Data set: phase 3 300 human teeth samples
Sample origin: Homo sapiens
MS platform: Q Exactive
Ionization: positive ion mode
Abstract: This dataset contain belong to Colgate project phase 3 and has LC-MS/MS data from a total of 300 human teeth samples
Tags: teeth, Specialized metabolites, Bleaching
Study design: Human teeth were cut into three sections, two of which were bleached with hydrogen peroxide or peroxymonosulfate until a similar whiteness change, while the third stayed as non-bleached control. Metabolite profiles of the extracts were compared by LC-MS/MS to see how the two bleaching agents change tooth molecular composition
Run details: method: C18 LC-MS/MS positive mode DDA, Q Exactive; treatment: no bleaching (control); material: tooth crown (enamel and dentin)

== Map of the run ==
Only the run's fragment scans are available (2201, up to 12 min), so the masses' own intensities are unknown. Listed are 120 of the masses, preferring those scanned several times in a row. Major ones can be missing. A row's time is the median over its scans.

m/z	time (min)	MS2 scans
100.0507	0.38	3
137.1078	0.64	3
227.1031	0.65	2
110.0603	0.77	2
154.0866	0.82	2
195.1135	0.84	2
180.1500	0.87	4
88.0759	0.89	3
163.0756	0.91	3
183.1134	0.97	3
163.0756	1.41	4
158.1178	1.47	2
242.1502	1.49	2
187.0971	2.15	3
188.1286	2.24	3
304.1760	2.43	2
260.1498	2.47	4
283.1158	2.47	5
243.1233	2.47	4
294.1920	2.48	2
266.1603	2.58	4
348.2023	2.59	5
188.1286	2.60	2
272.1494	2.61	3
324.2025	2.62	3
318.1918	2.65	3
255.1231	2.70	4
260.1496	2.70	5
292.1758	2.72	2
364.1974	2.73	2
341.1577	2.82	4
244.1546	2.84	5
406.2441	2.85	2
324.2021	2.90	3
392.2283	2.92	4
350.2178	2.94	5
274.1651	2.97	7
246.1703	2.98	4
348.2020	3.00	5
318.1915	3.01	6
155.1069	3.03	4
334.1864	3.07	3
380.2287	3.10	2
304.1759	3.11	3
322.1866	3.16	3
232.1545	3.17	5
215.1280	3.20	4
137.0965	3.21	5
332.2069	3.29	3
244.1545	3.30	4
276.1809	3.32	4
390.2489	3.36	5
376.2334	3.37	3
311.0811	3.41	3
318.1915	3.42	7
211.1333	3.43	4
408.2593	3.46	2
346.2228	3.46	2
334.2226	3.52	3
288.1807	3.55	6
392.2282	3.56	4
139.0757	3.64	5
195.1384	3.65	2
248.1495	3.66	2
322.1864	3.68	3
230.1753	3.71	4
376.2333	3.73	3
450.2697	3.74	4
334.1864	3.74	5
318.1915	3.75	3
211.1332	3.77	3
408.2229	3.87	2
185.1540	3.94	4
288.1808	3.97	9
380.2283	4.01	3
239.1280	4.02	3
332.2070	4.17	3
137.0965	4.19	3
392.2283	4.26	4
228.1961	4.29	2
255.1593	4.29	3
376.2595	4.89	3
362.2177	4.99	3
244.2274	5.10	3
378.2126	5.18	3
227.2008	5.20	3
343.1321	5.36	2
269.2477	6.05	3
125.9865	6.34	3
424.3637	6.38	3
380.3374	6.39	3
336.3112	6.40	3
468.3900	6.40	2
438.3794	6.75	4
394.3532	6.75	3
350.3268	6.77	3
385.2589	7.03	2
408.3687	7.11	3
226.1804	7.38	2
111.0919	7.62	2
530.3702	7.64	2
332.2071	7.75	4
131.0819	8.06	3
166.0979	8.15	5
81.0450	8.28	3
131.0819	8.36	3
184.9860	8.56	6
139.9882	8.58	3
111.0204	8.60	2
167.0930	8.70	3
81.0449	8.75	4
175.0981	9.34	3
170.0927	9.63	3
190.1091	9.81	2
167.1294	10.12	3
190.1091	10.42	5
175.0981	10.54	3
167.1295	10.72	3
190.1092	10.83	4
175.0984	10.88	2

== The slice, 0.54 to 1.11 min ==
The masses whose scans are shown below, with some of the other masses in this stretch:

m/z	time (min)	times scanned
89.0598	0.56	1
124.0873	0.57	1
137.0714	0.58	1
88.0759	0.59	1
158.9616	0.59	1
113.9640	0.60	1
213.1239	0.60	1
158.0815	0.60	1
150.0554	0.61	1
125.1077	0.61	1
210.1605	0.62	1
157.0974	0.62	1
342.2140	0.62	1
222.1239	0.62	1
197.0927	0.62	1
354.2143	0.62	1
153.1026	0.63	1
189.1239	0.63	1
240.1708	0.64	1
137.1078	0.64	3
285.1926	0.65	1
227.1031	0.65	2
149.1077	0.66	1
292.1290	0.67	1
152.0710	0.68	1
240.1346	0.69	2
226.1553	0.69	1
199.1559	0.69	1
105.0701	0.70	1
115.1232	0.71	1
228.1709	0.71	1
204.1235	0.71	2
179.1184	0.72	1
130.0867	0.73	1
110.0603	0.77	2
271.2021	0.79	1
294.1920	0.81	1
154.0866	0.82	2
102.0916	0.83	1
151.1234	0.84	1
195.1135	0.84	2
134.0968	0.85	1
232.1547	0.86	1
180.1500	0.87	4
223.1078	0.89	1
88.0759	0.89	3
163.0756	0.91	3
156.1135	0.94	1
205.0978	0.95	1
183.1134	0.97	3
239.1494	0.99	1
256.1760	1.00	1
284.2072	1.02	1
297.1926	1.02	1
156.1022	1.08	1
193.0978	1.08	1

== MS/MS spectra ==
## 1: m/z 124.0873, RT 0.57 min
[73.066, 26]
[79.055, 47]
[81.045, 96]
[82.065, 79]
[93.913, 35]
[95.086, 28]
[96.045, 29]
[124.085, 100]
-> Ion C6H10N3+, likely [M+H]+ of C6H9N3; structure open. Estimated probability 0.99.
Candidates for C6H9N3 [M+H]+, with the chance of each:
41% Ampyzine, CN(C)c1cnccn1
5% 3a,4,7,7a-tetrahydro-3H-pyrazolo[4,3-c]pyridine, C1=NCC2CN=NC2C1
4% 3-(1H-imidazol-2-yl)prop-1-en-2-amine, C=C(N)Cc1ncc[nH]1
50% something else
Annotated peaks:
81.045: C4H5N2+ loss of C2H5N
82.065: C5H8N+ loss of CH2N2

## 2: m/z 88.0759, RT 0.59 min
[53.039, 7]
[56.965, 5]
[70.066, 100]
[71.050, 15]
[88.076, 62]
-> Composition C4H10NO+; not identified further. Possibly formed in the source. Estimated probability 1.00.
Annotated peaks:
53.039: C4H5+ loss of H2O + NH3
70.066: C4H8N+ loss of H2O
71.050: C4H7O+ loss of NH3
88.076: C4H10NO+ precursor

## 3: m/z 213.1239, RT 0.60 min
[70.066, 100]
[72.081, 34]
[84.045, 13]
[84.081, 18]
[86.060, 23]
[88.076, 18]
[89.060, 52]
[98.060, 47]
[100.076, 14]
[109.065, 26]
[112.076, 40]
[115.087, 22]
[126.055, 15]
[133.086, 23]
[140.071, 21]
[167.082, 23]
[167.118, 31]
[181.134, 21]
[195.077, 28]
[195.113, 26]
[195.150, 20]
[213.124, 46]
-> Ion C10H17N2O3+, likely [M+H]+ of C10H16N2O3; structure open. Estimated probability 0.96.
Candidates for C10H16N2O3 [M+H]+, with the chance of each:
7% staphyloamide B, CC(C)C1NC(=O)C2(O)CCCN2C1=O
7% Pro-Pro, O=C(O)C1CCCN1C(=O)C1CCCN1
86% something else
Annotated peaks:
70.066: C4H8N+ loss of C6H9NO3
72.081: C4H10N+ loss of C6H7NO3
84.045: C4H6NO+ loss of C6H11NO2
84.081: C5H10N+ loss of C5H7NO3
86.060: C4H8NO+ loss of C6H9NO2
88.076: C4H10NO+ loss of C6H7NO2
89.060: C4H9O2+ loss of C6H8N2O
98.060: C5H8NO+ loss of C5H9NO2
100.076: C5H10NO+ loss of C5H7NO2
109.065: C7H9O+ loss of C3H8N2O2
112.076: C6H10NO+ loss of C4H7NO2
115.087: C5H11N2O+ loss of C5H6O2
126.055: C6H8NO2+ loss of C4H9NO
133.086: C6H13O3+ loss of C4H4N2
140.071: C7H10NO2+ loss of C3H7NO
167.082: C8H11N2O2+ loss of C2H6O
167.118: C9H15N2O+ loss of CH2O2
195.113: C10H15N2O2+ loss of H2O
213.124: C10H17N2O3+ precursor

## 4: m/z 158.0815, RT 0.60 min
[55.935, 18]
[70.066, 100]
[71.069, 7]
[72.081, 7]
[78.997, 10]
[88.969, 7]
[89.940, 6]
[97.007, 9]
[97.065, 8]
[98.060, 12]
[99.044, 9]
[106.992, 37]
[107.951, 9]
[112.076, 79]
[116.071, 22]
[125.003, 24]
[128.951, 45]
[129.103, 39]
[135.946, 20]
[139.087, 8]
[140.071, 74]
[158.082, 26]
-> Ion C7H12NO3+, likely [M+H]+ of C7H11NO3; structure open. Estimated probability 0.99.
Candidates for C7H11NO3 [M+H]+, with the chance of each:
46% N-acetylproline, CC(=O)N1CCCC1C(=O)O
54% something else
Annotated peaks:
70.066: C4H8N+ loss of C3H4O3
72.081: C4H10N+ loss of C3H2O3
97.065: C6H9O+ loss of CH3NO2
98.060: C5H8NO+ loss of C2H4O2
99.044: C5H7O2+ loss of C2H5NO
112.076: C6H10NO+ loss of CH2O2
116.071: C5H10NO2+ loss of C2H2O
140.071: C7H10NO2+ loss of H2O
158.082: C7H12NO3+ precursor

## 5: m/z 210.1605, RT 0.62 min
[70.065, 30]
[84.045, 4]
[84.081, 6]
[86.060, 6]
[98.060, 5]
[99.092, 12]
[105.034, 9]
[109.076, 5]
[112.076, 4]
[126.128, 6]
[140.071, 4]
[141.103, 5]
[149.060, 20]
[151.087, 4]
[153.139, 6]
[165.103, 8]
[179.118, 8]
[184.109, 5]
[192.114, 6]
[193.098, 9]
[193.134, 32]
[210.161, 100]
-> Composition C11H20N3O+; not identified further. Estimated probability 0.91.
Annotated peaks:
70.065: C4H8N+ loss of C7H12N2O
84.045: C4H6NO+ loss of C7H14N2
84.081: C5H10N+ loss of C6H10N2O
86.060: C4H8NO+ loss of C7H12N2
98.060: C5H8NO+ loss of C6H12N2
99.092: C5H11N2+ loss of C6H9NO
105.034: C7H5O+
109.076: C6H9N2+ loss of C5H11NO
112.076: C6H10NO+ loss of C5H10N2
126.128: C8H16N+ loss of C3H4N2O
141.103: C7H13N2O+ loss of C4H7N
151.087: C8H11N2O+ loss of C3H9N
153.139: C9H17N2+ loss of C2H3NO
165.103: C9H13N2O+ loss of C2H7N
179.118: C10H15N2O+ loss of CH5N
193.134: C11H17N2O+ loss of NH3
210.161: C11H20N3O+ precursor

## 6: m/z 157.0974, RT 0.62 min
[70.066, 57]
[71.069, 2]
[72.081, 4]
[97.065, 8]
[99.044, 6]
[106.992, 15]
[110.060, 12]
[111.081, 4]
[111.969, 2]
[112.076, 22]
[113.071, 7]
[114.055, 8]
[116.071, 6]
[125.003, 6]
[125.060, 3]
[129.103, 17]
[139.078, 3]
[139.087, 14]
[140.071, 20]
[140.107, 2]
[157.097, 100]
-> Composition C7H13N2O2+; not identified further. Estimated probability 1.00.
Annotated peaks:
70.066: C4H8N+ loss of C3H5NO2
72.081: C4H10N+ loss of C3H3NO2
97.065: C6H9O+ loss of CH4N2O
99.044: C5H7O2+ loss of C2H6N2
110.060: C6H8NO+ loss of CH5NO
112.076: C6H10NO+ loss of CH3NO
113.071: C5H9N2O+ loss of C2H4O
114.055: C5H8NO2+ loss of C2H5N
116.071: C5H10NO2+ loss of C2H3N
129.103: C6H13N2O+ loss of CO
139.087: C7H11N2O+ loss of H2O
140.071: C7H10NO2+ loss of NH3
157.097: C7H13N2O2+ precursor

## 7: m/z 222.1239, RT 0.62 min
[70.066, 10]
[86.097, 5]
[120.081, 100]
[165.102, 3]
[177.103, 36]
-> Composition C11H16N3O2+; not identified further. Estimated probability 0.99.
Annotated peaks:
70.066: C4H8N+ loss of C7H8N2O2
86.097: C5H12N+ loss of C6H4N2O2
120.081: C8H10N+ loss of C3H6N2O2
177.103: C10H13N2O+ loss of CH3NO

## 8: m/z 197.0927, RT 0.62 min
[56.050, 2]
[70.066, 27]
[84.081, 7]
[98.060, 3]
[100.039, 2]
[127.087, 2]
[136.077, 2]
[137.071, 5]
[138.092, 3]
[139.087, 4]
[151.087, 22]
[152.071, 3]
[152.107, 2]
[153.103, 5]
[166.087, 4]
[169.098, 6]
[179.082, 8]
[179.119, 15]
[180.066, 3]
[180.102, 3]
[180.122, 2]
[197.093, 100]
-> Composition C9H13N2O3+; not identified further. Estimated probability 0.99.
Annotated peaks:
56.050: C3H6N+ loss of C6H7NO3
70.066: C4H8N+ loss of C5H5NO3
84.081: C5H10N+ loss of C4H3NO3
98.060: C5H8NO+ loss of C4H5NO2
100.039: C4H6NO2+ loss of C5H7NO
127.087: C6H11N2O+ loss of C3H2O2
136.077: C8H10NO+ loss of CH3NO2
137.071: C7H9N2O+ loss of C2H4O2
138.092: C8H12NO+ loss of CHNO2
139.087: C7H11N2O+ loss of C2H2O2
151.087: C8H11N2O+ loss of CH2O2
152.071: C8H10NO2+ loss of CH3NO
153.103: C8H13N2O+ loss of CO2
169.098: C8H13N2O2+ loss of CO
179.082: C9H11N2O2+ loss of H2O
180.066: C9H10NO3+ loss of NH3
197.093: C9H13N2O3+ precursor

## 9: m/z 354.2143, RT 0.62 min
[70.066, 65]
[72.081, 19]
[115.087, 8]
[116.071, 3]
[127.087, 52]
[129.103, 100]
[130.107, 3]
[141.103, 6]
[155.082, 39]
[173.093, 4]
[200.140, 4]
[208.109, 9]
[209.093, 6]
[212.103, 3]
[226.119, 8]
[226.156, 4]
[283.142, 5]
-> Ion C16H28N5O4+, likely [M+H]+ of C16H27N5O4; structure open. Estimated probability 0.96.
Candidates for C16H27N5O4 [M+H]+, with the chance of each:
9% CC(NC(=O)C1CCCN1C(=O)CN)C(=O)NCC(=O)N1CCCC1 (in silico)
3% CNC(=O)C1CCCN1C(=O)C(C)NC(=O)C1CCCN1C(=O)CN (in silico)
88% something else
Annotated peaks:
70.066: C4H8N+
72.081: C4H10N+
115.087: C5H11N2O+
127.087: C6H11N2O+
129.103: C6H13N2O+
141.103: C7H13N2O+
155.082: C7H11N2O2+ loss of C9H17N3O2
173.093: C7H13N2O3+ loss of C9H15N3O
200.140: C9H18N3O2+ loss of C7H10N2O2
208.109: C10H14N3O2+ loss of C6H14N2O2
209.093: C10H13N2O3+ loss of C6H15N3O
226.119: C10H16N3O3+ loss of C6H12N2O
226.156: C11H20N3O2+ loss of C5H8N2O2
283.142: C12H19N4O4+ loss of C4H9N

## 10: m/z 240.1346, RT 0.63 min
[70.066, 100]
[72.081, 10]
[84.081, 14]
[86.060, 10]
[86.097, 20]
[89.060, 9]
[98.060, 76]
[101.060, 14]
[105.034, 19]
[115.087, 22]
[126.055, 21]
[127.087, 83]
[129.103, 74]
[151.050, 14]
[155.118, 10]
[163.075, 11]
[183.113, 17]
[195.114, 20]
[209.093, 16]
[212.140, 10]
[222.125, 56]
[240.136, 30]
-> Ion C11H18N3O3+, likely [M+H]+ of C11H17N3O3; structure open. Estimated probability 0.89. Likely class: Carboxylic acids and derivatives.
Annotated peaks:
70.066: C4H8N+ loss of C7H10N2O3
72.081: C4H10N+ loss of C7H8N2O3
84.081: C5H10N+ loss of C6H8N2O3
86.060: C4H8NO+ loss of C7H10N2O2
86.097: C5H12N+ loss of C6H6N2O3
98.060: C5H8NO+ loss of C6H10N2O2
101.060: C5H9O2+ loss of C6H9N3O
105.034: C7H5O+ loss of C4H13N3O2
115.087: C5H11N2O+ loss of C6H7NO2
126.055: C6H8NO2+ loss of C5H10N2O
127.087: C6H11N2O+ loss of C5H7NO2
129.103: C6H13N2O+ loss of C5H5NO2
151.050: C7H7N2O2+ loss of C4H11NO
155.118: C8H15N2O+ loss of C3H3NO2
163.075: C10H11O2+ loss of CH7N3O
183.113: C9H15N2O2+ loss of C2H3NO
195.114: C10H15N2O2+ loss of CH3NO
209.093: C10H13N2O3+ loss of CH5N
212.140: C10H18N3O2+ loss of CO
222.125: C11H16N3O2+ loss of H2O
240.136: C11H18N3O3+ precursor

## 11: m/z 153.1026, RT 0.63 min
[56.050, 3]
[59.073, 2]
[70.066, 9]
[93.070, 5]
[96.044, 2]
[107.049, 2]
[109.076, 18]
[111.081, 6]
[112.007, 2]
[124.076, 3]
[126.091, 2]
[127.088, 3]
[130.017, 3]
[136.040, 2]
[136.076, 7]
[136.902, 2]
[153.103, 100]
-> Composition C8H13N2O+; not identified further. Estimated probability 0.99.
Annotated peaks:
56.050: C3H6N+ loss of C5H7NO
70.066: C4H8N+ loss of C4H5NO
93.070: C7H9+ loss of CH4N2O
96.044: C5H6NO+ loss of C3H7N
107.049: C7H7O+ loss of CH6N2
109.076: C6H9N2+ loss of C2H4O
124.076: C7H10NO+ loss of CH3N
126.091: C7H12NO+ loss of HCN
127.088: C6H11N2O+ loss of C2H2
136.076: C8H10NO+ loss of NH3
153.103: C8H13N2O+ precursor

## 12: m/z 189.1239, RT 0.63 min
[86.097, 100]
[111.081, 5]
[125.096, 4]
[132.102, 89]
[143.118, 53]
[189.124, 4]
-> Ion C8H17N2O3+, likely [M+H]+ of C8H16N2O3; structure open. Estimated probability 0.97. Likely class: Carboxylic acids and derivatives.
Candidates for C8H16N2O3 [M+H]+, with the chance of each:
15% Gly-Ile, CCC(C)C(NC(=O)CN)C(=O)O
12% Gly-Leu, CC(C)CC(NC(=O)CN)C(=O)O
73% something else
Annotated peaks:
86.097: C5H12N+ loss of C3H5NO3
111.081: C7H11O+ loss of CH6N2O2
132.102: C6H14NO2+ loss of C2H3NO
143.118: C7H15N2O+ loss of CH2O2
189.124: C8H17N2O3+ precursor

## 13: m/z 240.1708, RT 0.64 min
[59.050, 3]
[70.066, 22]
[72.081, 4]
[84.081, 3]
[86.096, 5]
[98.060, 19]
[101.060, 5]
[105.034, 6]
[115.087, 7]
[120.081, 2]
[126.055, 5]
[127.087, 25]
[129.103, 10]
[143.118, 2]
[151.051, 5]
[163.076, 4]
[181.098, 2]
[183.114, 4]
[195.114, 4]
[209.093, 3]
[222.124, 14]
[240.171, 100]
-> Ion formula probably C12H22N3O2+. Estimated probability 0.69.
Annotated peaks:
59.050: C3H7O+ loss of C9H15N3O
70.066: C4H8N+ loss of C8H14N2O2
72.081: C4H10N+ loss of C8H12N2O2
84.081: C5H10N+ loss of C7H12N2O2
86.096: C5H12N+ loss of C7H10N2O2
98.060: C5H8NO+ loss of C7H14N2O
101.060: C5H9O2+ loss of C7H13N3
105.034: C7H5O+
115.087: C5H11N2O+ loss of C7H11NO
120.081: C8H10N+ loss of C4H12N2O2
126.055: C6H8NO2+ loss of C6H14N2
127.087: C6H11N2O+ loss of C6H11NO
129.103: C6H13N2O+ loss of C6H9NO
143.118: C7H15N2O+ loss of C5H7NO
181.098: C9H13N2O2+ loss of C3H9N
183.114: C9H15N2O2+ loss of C3H7N
195.114: C10H15N2O2+ loss of C2H7N
240.171: C12H22N3O2+ precursor

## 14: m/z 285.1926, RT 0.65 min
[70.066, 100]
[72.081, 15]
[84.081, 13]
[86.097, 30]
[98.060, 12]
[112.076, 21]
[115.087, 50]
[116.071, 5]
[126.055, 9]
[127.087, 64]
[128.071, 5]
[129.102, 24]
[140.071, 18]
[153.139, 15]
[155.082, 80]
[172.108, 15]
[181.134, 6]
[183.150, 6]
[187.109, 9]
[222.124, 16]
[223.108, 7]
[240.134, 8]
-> Ion C13H25N4O3+, likely [M+H]+ of C13H24N4O3; structure open. Estimated probability 0.90.
Annotated peaks:
70.066: C4H8N+
72.081: C4H10N+
84.081: C5H10N+
86.097: C5H12N+ loss of C8H13N3O3
98.060: C5H8NO+ loss of C8H17N3O2
112.076: C6H10NO+ loss of C7H15N3O2
115.087: C5H11N2O+ loss of C8H14N2O2
116.071: C5H10NO2+ loss of C8H15N3O
126.055: C6H8NO2+ loss of C7H17N3O
127.087: C6H11N2O+ loss of C7H14N2O2
128.071: C6H10NO2+ loss of C7H15N3O
129.102: C6H13N2O+ loss of C7H12N2O2
140.071: C7H10NO2+ loss of C6H15N3O
153.139: C9H17N2+ loss of C4H8N2O3
155.082: C7H11N2O2+ loss of C6H14N2O
172.108: C7H14N3O2+ loss of C6H11NO
181.134: C10H17N2O+ loss of C3H8N2O2
183.150: C10H19N2O+ loss of C3H6N2O2
187.109: C8H15N2O3+ loss of C5H10N2
222.124: C11H16N3O2+
240.134: C11H18N3O3+ loss of C2H7N

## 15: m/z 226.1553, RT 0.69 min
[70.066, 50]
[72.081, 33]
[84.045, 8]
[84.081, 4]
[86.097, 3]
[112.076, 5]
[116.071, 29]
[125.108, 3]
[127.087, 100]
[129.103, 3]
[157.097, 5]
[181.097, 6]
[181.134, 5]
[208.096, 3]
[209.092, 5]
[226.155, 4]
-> Composition C11H20N3O2+; not identified further. Estimated probability 0.97.
Annotated peaks:
70.066: C4H8N+ loss of C7H12N2O2
72.081: C4H10N+ loss of C7H10N2O2
84.045: C4H6NO+ loss of C7H14N2O
112.076: C6H10NO+ loss of C5H10N2O
116.071: C5H10NO2+ loss of C6H10N2
127.087: C6H11N2O+ loss of C5H9NO
157.097: C7H13N2O2+ loss of C4H7N
181.097: C9H13N2O2+ loss of C2H7N
181.134: C10H17N2O+ loss of CH3NO
226.155: C11H20N3O2+ precursor

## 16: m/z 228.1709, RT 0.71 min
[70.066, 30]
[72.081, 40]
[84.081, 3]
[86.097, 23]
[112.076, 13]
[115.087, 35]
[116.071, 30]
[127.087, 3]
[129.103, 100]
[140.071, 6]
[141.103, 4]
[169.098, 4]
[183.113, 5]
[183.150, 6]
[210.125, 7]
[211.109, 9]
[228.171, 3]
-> Ion formula probably C11H22N3O2+. Estimated probability 0.87. Likely class: Carboxylic acids and derivatives.
Annotated peaks:
70.066: C4H8N+ loss of C7H14N2O2
72.081: C4H10N+ loss of C7H12N2O2
86.097: C5H12N+ loss of C6H10N2O2
112.076: C6H10NO+ loss of C5H12N2O
115.087: C5H11N2O+ loss of C6H11NO
116.071: C5H10NO2+ loss of C6H12N2
129.103: C6H13N2O+ loss of C5H9NO
140.071: C7H10NO2+ loss of C4H12N2
141.103: C7H13N2O+ loss of C4H9NO
169.098: C8H13N2O2+ loss of C3H9N
183.113: C9H15N2O2+ loss of C2H7N
183.150: C10H19N2O+ loss of CH3NO
228.171: C11H22N3O2+ precursor

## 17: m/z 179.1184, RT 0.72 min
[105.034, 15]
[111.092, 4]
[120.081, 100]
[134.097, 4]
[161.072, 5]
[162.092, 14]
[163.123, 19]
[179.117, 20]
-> Composition C10H15N2O+; not identified further. Estimated probability 1.00.
Annotated peaks:
105.034: C7H5O+ loss of C3H10N2
120.081: C8H10N+ loss of C2H5NO
162.092: C10H12NO+ loss of NH3
179.117: C10H15N2O+ precursor

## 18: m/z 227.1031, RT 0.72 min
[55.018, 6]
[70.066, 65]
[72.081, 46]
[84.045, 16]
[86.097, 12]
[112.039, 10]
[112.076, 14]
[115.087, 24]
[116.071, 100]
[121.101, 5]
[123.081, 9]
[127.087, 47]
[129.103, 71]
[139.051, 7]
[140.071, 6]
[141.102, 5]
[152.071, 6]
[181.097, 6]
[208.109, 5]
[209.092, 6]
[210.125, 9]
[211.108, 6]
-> Ion C10H15N2O4+, likely [M+H]+ of C10H14N2O4; structure open. Estimated probability 0.98. Likely class: Carboxylic acids and derivatives.
Annotated peaks:
55.018: C3H3O+ loss of C7H12N2O3
70.066: C4H8N+ loss of C6H7NO4
72.081: C4H10N+ loss of C6H5NO4
84.045: C4H6NO+ loss of C6H9NO3
86.097: C5H12N+ loss of C5H3NO4
112.039: C5H6NO2+ loss of C5H9NO2
112.076: C6H10NO+ loss of C4H5NO3
115.087: C5H11N2O+ loss of C5H4O3
116.071: C5H10NO2+ loss of C5H5NO2
121.101: C9H13+ loss of CH2N2O4
127.087: C6H11N2O+ loss of C4H4O3
129.103: C6H13N2O+ loss of C4H2O3
139.051: C6H7N2O2+ loss of C4H8O2
140.071: C7H10NO2+ loss of C3H5NO2
141.102: C7H13N2O+ loss of C3H2O3
152.071: C8H10NO2+ loss of C2H5NO2
181.097: C9H13N2O2+ loss of CH2O2
209.092: C10H13N2O3+ loss of H2O

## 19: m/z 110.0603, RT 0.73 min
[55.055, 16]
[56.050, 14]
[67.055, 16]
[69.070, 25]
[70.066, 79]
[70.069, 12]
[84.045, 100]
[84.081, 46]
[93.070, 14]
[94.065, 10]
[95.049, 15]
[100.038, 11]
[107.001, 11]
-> Composition C6H8NO+; not identified further. Estimated probability 0.94.
Annotated peaks:
55.055: C4H7+ loss of C2HNO
56.050: C3H6N+ loss of C3H2O
67.055: C5H7+ loss of HNCO
84.045: C4H6NO+ loss of C2H2

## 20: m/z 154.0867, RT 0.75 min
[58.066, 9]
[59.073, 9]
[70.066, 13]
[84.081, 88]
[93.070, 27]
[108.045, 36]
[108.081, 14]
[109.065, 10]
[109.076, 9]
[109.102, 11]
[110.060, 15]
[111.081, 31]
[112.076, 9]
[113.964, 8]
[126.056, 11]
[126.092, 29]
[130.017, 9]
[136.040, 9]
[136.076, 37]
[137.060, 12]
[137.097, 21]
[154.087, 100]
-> Composition C8H12NO2+; not identified further. Estimated probability 1.00.
Annotated peaks:
58.066: C3H8N+ loss of C5H4O2
70.066: C4H8N+ loss of C4H4O2
84.081: C5H10N+ loss of C3H2O2
93.070: C7H9+ loss of CH3NO2
108.045: C6H6NO+ loss of C2H6O
108.081: C7H10N+ loss of CH2O2
109.065: C7H9O+ loss of CH3NO
110.060: C6H8NO+ loss of C2H4O
111.081: C7H11O+ loss of HNCO
112.076: C6H10NO+ loss of C2H2O
126.056: C6H8NO2+ loss of C2H4
126.092: C7H12NO+ loss of CO
136.076: C8H10NO+ loss of H2O
137.060: C8H9O2+ loss of NH3
154.087: C8H12NO2+ precursor

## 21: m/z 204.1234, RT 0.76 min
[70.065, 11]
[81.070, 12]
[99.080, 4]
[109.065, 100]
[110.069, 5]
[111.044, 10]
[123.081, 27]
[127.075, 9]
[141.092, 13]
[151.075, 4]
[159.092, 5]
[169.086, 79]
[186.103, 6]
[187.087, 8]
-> Ion C9H18NO4+, likely [M+NH4]+ of C9H14O4; structure open. Estimated probability 0.97. Likely class: Lactones.
Candidates for C9H14O4 [M+NH4]+, with the chance of each:
6% 3-(2,2-dimethyl-5-oxooxolan-3-yl)propanoic acid, CC1(C)OC(=O)CC1CCC(=O)O
4% 3-hydroxy-5,5-dimethyl-3-(2-oxopropyl)oxolan-2-one, CC(=O)CC1(O)CC(C)(C)OC1=O
90% something else
Annotated peaks:
81.070: C6H9+ loss of C3H9NO4
109.065: C7H9O+
111.044: C6H7O2+
127.075: C7H11O2+ loss of C2H7NO2
141.092: C8H13O2+ loss of CH5NO2
169.086: C9H13O3+ loss of H2O + NH3

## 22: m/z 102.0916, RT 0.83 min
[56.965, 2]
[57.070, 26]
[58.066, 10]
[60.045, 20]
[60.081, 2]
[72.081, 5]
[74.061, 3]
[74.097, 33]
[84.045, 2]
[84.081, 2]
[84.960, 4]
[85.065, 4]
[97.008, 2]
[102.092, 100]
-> Composition C5H12NO+; not identified further. Estimated probability 1.00.
Annotated peaks:
57.070: C4H9+ loss of CH3NO
58.066: C3H8N+ loss of C2H4O
60.045: C2H6NO+ loss of C3H6
60.081: C3H10N+ loss of C2H2O
72.081: C4H10N+ loss of CH2O
74.061: C3H8NO+ loss of C2H4
74.097: C4H12N+ loss of CO
84.081: C5H10N+ loss of H2O
85.065: C5H9O+ loss of NH3
102.092: C5H12NO+ precursor

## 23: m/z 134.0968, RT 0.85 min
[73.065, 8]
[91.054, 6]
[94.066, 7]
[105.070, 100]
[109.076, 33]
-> Composition C9H12N+; not identified further. Estimated probability 0.96.
Annotated peaks:
91.054: C7H7+ loss of C2H5N
94.066: C6H8N+ loss of C3H4
105.070: C8H9+ loss of CH3N

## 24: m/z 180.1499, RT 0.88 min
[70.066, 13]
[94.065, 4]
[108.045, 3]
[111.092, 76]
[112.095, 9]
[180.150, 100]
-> Composition C10H18N3+; not identified further. Estimated probability 0.99.
Annotated peaks:
70.066: C4H8N+ loss of C6H10N2
94.065: C6H8N+ loss of C4H10N2
111.092: C6H11N2+ loss of C4H7N
180.150: C10H18N3+ precursor

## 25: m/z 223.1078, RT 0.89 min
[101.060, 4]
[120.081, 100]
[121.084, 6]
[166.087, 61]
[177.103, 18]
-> C11H14N2O3, seen as [M+H]+. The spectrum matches Glycyl-L-phenylalanine, NCC(=O)NC(Cc1ccccc1)C(=O)O (MSI level 2).
Annotated peaks:
120.081: C8H10N+ phenylalanine immonium
166.087: C9H12NO2+ (*NC(Cc1ccccc1)C(=O)O)
177.103: C10H13N2O+ loss of CH2O2

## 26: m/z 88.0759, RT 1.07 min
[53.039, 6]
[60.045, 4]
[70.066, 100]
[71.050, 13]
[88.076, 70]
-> Ion C4H10NO+, likely [M+H]+ of C4H9NO; structure open. Estimated probability 0.86.
Candidates for C4H9NO [M+H]+, with the chance of each:
12% 3-aminobut-3-en-2-ol, C=C(N)C(C)O
4% 1-aminobut-3-en-1-ol, C=CCC(N)O
4% 2-methylazetidin-2-ol, CC1(O)CCN1
80% something else
Annotated peaks:
53.039: C4H5+ loss of H2O + NH3
70.066: C4H8N+ loss of H2O
71.050: C4H7O+ loss of NH3
88.076: C4H10NO+ precursor

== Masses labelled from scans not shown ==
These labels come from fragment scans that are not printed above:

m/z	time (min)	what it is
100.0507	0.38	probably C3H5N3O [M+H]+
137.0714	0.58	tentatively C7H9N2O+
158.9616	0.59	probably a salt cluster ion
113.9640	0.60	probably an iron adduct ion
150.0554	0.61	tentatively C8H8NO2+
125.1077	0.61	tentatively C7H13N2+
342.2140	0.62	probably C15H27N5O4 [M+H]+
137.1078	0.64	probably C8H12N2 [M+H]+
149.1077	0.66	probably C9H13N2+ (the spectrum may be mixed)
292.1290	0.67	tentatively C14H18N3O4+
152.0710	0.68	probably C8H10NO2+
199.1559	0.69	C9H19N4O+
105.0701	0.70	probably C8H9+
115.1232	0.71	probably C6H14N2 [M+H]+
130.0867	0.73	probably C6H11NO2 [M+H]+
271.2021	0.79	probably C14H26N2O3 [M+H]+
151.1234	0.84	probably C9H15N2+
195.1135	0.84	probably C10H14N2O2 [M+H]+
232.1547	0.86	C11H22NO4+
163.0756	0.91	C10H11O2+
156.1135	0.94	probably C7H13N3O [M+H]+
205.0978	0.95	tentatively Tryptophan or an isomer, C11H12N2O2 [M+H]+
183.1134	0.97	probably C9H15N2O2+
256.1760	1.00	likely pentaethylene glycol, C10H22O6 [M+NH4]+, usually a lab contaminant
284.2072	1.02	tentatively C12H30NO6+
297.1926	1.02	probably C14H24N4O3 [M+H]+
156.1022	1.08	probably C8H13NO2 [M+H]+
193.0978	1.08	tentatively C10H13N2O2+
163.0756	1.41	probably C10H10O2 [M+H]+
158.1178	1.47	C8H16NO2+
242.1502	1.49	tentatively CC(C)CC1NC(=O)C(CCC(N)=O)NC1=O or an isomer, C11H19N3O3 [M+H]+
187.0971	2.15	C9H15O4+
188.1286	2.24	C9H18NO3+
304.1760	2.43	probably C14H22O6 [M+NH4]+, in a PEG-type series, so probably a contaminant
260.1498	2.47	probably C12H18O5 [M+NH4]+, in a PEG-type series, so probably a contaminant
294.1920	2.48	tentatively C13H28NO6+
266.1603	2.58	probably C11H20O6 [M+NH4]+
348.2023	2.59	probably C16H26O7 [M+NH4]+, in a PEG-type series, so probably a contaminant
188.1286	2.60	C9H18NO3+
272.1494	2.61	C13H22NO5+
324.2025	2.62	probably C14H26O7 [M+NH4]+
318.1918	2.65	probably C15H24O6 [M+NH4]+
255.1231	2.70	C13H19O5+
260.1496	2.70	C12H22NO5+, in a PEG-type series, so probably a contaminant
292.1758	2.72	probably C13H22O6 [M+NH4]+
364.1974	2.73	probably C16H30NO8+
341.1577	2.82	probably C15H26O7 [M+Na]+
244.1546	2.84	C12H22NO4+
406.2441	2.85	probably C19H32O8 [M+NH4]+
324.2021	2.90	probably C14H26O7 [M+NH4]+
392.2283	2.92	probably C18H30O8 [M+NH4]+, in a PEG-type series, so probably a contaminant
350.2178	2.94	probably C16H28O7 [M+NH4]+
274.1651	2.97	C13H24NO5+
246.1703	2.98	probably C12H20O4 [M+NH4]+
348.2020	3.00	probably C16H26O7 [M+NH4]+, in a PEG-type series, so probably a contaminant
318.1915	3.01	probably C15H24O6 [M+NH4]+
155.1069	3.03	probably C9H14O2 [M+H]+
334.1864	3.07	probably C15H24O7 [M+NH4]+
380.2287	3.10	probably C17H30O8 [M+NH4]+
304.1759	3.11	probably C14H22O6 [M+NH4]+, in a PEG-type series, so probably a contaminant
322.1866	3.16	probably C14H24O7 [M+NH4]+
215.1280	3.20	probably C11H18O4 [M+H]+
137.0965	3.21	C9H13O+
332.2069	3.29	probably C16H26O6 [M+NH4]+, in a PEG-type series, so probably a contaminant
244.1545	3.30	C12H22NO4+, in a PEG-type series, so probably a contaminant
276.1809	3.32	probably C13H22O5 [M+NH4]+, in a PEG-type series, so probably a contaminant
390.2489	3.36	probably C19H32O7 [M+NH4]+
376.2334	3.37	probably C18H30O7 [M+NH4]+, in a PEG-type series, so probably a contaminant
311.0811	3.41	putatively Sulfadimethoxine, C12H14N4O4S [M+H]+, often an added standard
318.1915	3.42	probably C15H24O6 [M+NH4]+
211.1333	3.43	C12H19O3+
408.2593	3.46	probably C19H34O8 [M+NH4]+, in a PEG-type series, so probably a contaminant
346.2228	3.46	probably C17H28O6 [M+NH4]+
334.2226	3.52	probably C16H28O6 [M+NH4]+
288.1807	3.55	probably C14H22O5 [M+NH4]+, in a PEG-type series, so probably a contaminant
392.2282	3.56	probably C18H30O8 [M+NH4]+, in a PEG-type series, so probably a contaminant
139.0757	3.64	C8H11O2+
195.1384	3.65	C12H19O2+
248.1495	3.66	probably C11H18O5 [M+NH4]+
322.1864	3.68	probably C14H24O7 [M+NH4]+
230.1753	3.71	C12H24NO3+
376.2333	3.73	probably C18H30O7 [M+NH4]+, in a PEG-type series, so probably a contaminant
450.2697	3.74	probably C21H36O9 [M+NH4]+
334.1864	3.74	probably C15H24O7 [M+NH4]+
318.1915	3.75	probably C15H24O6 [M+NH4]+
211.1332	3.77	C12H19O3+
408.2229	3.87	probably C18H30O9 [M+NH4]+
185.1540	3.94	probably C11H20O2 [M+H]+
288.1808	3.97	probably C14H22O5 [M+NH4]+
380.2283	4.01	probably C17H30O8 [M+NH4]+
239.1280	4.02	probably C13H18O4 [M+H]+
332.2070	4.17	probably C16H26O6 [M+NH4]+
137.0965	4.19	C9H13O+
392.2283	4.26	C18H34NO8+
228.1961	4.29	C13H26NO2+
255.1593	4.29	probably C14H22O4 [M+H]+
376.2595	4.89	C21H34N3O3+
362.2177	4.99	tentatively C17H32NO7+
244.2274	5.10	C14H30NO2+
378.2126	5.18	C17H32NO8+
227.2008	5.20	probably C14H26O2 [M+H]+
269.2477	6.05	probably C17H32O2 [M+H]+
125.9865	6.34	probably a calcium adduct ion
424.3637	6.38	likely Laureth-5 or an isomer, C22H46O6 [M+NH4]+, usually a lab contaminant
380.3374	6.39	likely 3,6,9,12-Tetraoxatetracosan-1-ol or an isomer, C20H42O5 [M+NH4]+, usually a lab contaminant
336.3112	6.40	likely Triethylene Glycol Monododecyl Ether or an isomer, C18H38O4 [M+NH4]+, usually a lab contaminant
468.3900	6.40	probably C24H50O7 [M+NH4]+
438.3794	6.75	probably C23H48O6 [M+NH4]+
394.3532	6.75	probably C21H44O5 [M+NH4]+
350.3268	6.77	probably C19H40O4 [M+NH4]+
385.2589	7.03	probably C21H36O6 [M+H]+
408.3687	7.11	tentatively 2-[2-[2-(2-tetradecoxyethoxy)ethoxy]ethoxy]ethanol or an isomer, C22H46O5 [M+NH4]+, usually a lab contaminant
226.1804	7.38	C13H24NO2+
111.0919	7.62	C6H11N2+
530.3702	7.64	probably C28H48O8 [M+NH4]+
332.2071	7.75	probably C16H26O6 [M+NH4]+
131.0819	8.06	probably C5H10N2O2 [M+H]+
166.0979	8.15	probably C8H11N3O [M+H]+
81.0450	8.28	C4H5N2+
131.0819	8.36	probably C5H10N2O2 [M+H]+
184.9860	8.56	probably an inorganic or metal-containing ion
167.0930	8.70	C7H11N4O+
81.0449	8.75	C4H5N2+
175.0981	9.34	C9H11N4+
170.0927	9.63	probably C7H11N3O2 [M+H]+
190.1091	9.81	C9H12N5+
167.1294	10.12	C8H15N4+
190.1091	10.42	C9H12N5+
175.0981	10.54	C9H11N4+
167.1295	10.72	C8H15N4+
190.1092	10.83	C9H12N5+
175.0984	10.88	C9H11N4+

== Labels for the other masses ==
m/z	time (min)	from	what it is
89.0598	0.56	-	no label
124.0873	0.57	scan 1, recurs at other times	probably C6H9N3 [M+H]+ (perhaps background, or a peak's tail)
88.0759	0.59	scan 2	C4H10NO+
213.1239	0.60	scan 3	probably C10H16N2O3 [M+H]+
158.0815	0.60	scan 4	probably C7H11NO3 [M+H]+
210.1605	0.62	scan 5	C11H20N3O+
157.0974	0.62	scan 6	C7H13N2O2+
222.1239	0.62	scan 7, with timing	probably [M+H-H2O]+ of the molecule that gives 240.1346 (C11H17N3O3)
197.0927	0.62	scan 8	C9H13N2O3+
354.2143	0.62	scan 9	probably C16H27N5O4 [M+H]+
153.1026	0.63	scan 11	C8H13N2O+
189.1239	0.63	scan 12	probably C8H16N2O3 [M+H]+
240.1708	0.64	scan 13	tentatively C12H22N3O2+
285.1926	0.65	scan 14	probably C13H24N4O3 [M+H]+
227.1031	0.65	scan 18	probably C10H14N2O4 [M+H]+
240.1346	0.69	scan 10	probably C11H17N3O3 [M+H]+
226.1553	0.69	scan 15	C11H20N3O2+
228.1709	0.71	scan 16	tentatively C11H22N3O2+
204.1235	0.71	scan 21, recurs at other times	probably C9H14O4 [M+NH4]+ (perhaps background, or a peak's tail)
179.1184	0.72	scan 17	C10H15N2O+
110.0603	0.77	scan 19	C6H8NO+
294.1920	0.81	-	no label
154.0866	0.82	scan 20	C8H12NO2+
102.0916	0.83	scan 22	C5H12NO+
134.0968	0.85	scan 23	C9H12N+
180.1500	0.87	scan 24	C10H18N3+
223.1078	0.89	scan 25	putatively Glycyl-L-phenylalanine, C11H14N2O3 [M+H]+
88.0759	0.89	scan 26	probably C4H9NO [M+H]+
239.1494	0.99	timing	probably [M+H]+ of the molecule that gives 256.1760 (likely pentaethylene glycol), usually a lab contaminant
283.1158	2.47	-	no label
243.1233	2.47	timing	probably [M+H]+ of the molecule that gives 260.1498 (C12H18O5), in a PEG-type series, so probably a contaminant
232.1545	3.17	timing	probably [M+NH4]+ of the molecule that gives 215.1280 (C11H18O4)
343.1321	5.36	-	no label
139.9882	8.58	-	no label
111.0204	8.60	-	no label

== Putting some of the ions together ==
- At 0.69 min, 2 masses probably come from one molecule, C11H17N3O3: 240.1346 [M+H]+ and 222.1239 [M+H-H2O]+.
- At 1.00 min, 2 masses probably come from one molecule, likely pentaethylene glycol (C10H22O6), usually a lab contaminant: 256.1760 [M+NH4]+ and 239.1494 [M+H]+.
- At 2.47 min, 2 masses probably come from one molecule, C12H18O5, in a PEG-type series, so probably a contaminant: 260.1498 [M+NH4]+ and 243.1233 [M+H]+.
- At 3.20 min, 2 masses probably come from one molecule, C11H18O4: 215.1280 [M+H]+ and 232.1545 [M+NH4]+.